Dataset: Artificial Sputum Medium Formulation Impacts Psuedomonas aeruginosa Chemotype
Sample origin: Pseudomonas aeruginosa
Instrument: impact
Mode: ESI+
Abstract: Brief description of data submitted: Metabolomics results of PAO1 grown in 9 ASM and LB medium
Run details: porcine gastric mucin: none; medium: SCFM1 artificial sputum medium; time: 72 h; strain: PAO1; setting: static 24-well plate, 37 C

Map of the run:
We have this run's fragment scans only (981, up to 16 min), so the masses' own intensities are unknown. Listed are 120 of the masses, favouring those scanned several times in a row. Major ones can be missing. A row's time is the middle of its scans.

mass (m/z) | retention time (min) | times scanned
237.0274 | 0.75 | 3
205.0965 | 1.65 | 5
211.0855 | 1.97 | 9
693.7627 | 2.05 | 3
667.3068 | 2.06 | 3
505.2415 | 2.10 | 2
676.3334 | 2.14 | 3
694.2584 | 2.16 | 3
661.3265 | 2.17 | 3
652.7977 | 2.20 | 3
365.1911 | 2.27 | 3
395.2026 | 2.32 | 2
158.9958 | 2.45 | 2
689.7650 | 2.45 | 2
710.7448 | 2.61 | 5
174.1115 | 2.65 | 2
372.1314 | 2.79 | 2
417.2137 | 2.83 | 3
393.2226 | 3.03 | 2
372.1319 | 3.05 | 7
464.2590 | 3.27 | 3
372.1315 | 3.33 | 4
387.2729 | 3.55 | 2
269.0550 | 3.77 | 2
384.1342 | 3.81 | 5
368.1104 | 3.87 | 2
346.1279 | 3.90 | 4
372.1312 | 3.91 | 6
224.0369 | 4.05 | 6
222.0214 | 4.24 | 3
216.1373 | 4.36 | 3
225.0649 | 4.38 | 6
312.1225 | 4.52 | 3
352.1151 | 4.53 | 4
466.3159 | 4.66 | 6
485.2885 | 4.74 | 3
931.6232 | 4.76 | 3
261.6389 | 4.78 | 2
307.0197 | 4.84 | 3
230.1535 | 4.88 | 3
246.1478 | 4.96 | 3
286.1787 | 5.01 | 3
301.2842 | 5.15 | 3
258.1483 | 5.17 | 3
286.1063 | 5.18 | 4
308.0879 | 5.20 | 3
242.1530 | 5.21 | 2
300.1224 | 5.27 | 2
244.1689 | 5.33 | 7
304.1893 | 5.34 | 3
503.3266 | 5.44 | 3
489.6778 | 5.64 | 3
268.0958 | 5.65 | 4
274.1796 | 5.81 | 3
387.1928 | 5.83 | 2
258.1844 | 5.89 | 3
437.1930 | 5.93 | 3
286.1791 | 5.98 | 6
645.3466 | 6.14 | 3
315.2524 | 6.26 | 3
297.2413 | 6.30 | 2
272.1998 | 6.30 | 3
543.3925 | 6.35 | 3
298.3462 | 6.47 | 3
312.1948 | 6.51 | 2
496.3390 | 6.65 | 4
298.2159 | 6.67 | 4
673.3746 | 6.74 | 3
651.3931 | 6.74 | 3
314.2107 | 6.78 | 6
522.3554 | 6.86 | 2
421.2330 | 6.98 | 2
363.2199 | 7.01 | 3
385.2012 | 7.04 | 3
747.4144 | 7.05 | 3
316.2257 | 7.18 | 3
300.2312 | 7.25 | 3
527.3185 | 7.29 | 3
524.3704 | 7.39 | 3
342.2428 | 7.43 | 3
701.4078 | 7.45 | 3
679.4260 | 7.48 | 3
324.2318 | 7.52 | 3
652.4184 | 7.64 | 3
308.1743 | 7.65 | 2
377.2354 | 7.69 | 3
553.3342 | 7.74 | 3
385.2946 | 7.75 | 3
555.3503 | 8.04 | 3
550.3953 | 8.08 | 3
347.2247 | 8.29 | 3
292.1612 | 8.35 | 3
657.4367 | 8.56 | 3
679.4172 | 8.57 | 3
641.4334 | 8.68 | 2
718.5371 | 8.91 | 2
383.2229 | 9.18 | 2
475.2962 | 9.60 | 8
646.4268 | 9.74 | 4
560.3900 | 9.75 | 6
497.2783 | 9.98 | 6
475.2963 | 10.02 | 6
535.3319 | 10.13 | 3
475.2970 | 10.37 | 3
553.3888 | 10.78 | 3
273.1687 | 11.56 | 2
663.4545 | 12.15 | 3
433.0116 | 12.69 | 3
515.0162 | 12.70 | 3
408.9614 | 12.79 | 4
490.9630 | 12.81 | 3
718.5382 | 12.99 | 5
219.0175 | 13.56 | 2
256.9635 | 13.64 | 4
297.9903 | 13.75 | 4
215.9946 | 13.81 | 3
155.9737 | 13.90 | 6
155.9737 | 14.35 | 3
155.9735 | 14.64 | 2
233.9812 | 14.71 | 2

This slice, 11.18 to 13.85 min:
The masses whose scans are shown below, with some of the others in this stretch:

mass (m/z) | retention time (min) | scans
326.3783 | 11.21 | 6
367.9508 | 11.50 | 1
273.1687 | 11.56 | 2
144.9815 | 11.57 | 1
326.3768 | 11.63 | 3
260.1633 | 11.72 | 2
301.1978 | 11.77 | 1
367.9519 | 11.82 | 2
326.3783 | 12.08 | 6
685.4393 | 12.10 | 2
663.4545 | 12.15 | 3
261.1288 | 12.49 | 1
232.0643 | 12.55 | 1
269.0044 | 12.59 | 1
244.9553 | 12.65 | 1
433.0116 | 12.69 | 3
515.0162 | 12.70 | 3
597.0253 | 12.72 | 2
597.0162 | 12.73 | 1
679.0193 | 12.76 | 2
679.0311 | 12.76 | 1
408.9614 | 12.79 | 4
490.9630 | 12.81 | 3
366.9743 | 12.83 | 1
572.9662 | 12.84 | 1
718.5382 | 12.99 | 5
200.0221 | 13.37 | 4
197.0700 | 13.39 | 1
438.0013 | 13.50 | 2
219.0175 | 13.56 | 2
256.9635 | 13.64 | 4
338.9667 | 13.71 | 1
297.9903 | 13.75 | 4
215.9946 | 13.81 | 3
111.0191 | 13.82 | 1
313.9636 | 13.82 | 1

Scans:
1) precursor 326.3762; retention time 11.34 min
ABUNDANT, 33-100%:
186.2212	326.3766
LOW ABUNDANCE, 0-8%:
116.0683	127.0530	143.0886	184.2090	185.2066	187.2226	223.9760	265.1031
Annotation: [M]+ of C22H48N; a weak lead is Didecyl-dimethylammonium, CCCCCCCCCC[N+](C)(C)CCCCCCCCCC or something close to it. This scan alone may not settle the call.
Assigned peaks: 186.2212 C12H28N+; 326.3766 C22H48N+ precursor

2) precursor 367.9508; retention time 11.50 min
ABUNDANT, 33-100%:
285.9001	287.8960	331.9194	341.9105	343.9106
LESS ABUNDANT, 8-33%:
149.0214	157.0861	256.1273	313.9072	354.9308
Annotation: Reads as inorganic or metal-containing ion.

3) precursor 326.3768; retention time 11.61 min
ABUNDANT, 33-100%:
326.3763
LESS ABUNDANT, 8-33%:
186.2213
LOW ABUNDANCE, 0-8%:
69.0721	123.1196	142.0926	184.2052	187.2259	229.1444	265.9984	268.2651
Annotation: [M]+ of C22H48N; probably Didecyl-dimethylammonium, CCCCCCCCCC[N+](C)(C)CCCCCCCCCC or a near isomer.

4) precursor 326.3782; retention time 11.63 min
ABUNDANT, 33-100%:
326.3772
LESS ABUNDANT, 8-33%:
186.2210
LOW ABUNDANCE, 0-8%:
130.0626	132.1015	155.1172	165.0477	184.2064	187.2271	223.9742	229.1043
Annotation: [M]+ of C22H48N; a weak lead is Didecyl-dimethylammonium, CCCCCCCCCC[N+](C)(C)CCCCCCCCCC or something close to it.
Assigned peaks: 186.2210 C12H28N+; 326.3772 C22H48N+ precursor

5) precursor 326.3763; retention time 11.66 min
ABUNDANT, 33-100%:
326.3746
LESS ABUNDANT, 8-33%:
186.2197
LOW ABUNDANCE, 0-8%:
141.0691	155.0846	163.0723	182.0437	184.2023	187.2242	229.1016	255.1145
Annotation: [M]+ of C22H48N; probably Didecyl-dimethylammonium, CCCCCCCCCC[N+](C)(C)CCCCCCCCCC or a near isomer. Likely class: Organonitrogen compounds.
Assigned peaks: 186.2197 C12H28N+; 326.3746 C22H48N+ precursor
Possible structures for C22H48N [M]+ (probability): Didecyl-dimethylammonium, CCCCCCCCCC[N+](C)(C)CCCCCCCCCC: 34%; other: 66%

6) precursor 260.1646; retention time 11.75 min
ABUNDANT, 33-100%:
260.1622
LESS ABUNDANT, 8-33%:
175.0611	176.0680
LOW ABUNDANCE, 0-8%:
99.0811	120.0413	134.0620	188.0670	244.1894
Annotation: Best ion formula, uncertain: C16H22NO2+.

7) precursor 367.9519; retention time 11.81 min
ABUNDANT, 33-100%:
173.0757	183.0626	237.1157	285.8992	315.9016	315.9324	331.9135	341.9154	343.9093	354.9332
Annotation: Reads as inorganic or metal-containing ion. This scan alone may not settle the call.

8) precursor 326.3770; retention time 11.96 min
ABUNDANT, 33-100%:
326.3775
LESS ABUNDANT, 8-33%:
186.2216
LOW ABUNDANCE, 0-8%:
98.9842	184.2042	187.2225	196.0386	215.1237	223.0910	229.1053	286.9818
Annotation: Composition C22H48N+; not identified further. This scan alone may not settle the call.

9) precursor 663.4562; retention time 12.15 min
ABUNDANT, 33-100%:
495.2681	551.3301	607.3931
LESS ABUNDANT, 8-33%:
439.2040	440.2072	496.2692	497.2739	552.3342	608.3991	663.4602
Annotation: Neutral losses: C4H8 to 607.3931. Formula candidates: C37H63N2O8+, score 0.13.

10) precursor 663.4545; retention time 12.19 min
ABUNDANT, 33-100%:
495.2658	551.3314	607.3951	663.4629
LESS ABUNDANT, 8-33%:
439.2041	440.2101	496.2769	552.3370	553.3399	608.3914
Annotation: Composition C42H64O4P+; not identified further. This scan alone may not settle the call.

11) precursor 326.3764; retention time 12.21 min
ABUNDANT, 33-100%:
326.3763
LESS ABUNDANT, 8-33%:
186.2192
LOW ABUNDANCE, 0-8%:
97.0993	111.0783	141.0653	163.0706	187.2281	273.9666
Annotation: [M]+ of C22H48N; a weak lead is Didecyl-dimethylammonium, CCCCCCCCCC[N+](C)(C)CCCCCCCCCC or something close to it.

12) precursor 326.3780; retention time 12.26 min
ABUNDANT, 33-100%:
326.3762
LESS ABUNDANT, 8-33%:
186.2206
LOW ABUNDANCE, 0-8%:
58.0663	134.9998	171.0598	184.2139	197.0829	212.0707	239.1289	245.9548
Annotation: [M]+ of C22H48N; a weak lead is Didecyl-dimethylammonium, CCCCCCCCCC[N+](C)(C)CCCCCCCCCC or something close to it.
Assigned peaks: 186.2206 C12H28N+; 326.3762 C22H48N+ precursor

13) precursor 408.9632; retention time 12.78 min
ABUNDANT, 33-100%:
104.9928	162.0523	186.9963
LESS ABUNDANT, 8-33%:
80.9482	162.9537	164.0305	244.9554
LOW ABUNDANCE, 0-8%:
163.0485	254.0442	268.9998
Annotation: Reads as salt cluster ion (C8H12O8ClNa6+).

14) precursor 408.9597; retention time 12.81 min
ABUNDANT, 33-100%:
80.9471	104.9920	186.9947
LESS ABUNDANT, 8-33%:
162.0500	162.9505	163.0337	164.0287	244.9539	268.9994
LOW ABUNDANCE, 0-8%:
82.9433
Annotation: Reads as salt cluster ion (C8H12O8ClNa6+).

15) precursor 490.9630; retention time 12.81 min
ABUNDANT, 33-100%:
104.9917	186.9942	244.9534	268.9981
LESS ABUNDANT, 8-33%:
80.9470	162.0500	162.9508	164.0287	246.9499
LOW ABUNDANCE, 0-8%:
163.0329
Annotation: Reads as salt cluster ion (C10H15O10ClNa7+).

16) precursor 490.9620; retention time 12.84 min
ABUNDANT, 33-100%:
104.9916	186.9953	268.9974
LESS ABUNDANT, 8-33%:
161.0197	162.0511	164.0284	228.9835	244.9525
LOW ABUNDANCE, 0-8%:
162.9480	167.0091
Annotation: Reads as salt cluster ion (C10H15O10ClNa7+).

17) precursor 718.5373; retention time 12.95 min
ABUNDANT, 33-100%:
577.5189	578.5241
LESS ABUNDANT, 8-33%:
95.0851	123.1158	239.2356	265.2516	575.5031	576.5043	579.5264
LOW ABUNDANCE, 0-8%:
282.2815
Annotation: Composition C39H77NO8P+; not identified further.

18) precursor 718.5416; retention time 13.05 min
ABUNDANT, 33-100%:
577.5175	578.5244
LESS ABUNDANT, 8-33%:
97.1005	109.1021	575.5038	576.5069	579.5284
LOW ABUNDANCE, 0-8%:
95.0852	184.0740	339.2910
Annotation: Low-mass fragments fit 97.1005 C7H13+, 95.0852 C7H11+.

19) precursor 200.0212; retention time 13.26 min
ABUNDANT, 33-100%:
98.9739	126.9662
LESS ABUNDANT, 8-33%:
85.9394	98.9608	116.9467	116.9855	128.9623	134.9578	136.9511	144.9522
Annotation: Reads as inorganic or metal-containing ion.

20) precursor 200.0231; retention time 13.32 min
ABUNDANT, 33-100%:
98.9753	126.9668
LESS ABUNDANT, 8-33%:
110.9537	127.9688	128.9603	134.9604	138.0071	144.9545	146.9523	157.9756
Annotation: Reads as inorganic or metal-containing ion.

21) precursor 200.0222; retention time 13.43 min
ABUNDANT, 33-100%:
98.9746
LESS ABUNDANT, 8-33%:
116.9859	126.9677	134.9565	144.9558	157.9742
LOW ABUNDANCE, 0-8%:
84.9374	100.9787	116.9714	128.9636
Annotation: Reads as inorganic or metal-containing ion.

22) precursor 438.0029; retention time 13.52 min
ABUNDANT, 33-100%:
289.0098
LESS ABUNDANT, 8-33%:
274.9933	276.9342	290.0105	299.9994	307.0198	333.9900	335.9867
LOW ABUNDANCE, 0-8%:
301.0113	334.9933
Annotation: Best ion formula, uncertain: C19H12Cl2F2N3OS+.
Assigned peaks: 274.9933 C11H7Cl2F2N2+

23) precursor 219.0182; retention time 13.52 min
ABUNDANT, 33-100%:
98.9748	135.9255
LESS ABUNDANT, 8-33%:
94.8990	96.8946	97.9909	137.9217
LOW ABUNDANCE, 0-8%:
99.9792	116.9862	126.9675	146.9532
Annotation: Reads as inorganic or metal-containing ion.

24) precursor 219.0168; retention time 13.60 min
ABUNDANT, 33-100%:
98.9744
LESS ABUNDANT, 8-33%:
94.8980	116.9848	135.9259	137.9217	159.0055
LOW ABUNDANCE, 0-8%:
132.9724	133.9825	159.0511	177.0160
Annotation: Reads as inorganic or metal-containing ion.

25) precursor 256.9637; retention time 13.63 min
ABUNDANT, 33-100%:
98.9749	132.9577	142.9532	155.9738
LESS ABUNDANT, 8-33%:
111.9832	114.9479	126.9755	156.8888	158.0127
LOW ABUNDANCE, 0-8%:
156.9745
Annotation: Reads as inorganic or metal-containing ion.

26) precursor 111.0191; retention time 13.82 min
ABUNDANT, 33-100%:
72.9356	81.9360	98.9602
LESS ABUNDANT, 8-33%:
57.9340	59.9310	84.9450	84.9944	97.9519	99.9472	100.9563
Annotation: Reads as inorganic or metal-containing ion.

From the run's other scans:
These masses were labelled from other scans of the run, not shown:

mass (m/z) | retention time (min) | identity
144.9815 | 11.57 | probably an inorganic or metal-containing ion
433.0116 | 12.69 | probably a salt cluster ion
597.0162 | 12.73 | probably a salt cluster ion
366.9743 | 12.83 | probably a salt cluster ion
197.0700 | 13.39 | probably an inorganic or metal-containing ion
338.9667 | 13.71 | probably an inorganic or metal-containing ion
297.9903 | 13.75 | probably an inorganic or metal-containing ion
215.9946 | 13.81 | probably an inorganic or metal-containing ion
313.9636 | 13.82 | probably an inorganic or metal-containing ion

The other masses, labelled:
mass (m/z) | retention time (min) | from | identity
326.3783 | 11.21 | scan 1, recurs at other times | tentatively Didecyl-dimethylammonium or an isomer, C22H48N [M]+, usually a lab contaminant (perhaps background, or a peak's tail)
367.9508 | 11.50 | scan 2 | probably an inorganic or metal-containing ion
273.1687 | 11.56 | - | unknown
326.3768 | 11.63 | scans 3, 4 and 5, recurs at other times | likely Didecyl-dimethylammonium or an isomer, C22H48N [M]+, usually a lab contaminant (perhaps background, or a peak's tail)
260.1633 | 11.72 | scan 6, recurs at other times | tentatively C16H22NO2+ (perhaps background, or a peak's tail)
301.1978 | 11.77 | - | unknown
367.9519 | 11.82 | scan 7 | probably an inorganic or metal-containing ion
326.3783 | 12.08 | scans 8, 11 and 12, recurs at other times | tentatively Didecyl-dimethylammonium or an isomer, C22H48N [M]+, usually a lab contaminant (perhaps background, or a peak's tail)
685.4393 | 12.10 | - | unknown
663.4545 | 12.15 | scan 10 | probably C42H64O4P+
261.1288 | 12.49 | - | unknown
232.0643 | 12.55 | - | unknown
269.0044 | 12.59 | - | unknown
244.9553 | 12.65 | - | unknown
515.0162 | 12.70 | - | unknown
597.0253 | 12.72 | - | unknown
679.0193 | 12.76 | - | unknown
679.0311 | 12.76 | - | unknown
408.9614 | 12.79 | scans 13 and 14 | probably a salt cluster ion
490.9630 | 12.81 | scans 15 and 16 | probably a salt cluster ion
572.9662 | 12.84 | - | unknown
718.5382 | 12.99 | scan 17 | probably C39H77NO8P+
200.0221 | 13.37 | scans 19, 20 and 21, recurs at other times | probably an inorganic or metal-containing ion (perhaps background, or a peak's tail)
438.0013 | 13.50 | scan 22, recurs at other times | tentatively C19H12Cl2F2N3OS+ (perhaps background, or a peak's tail)
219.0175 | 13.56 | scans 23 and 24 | probably an inorganic or metal-containing ion
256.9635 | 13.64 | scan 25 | probably an inorganic or metal-containing ion
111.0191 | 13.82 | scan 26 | probably an inorganic or metal-containing ion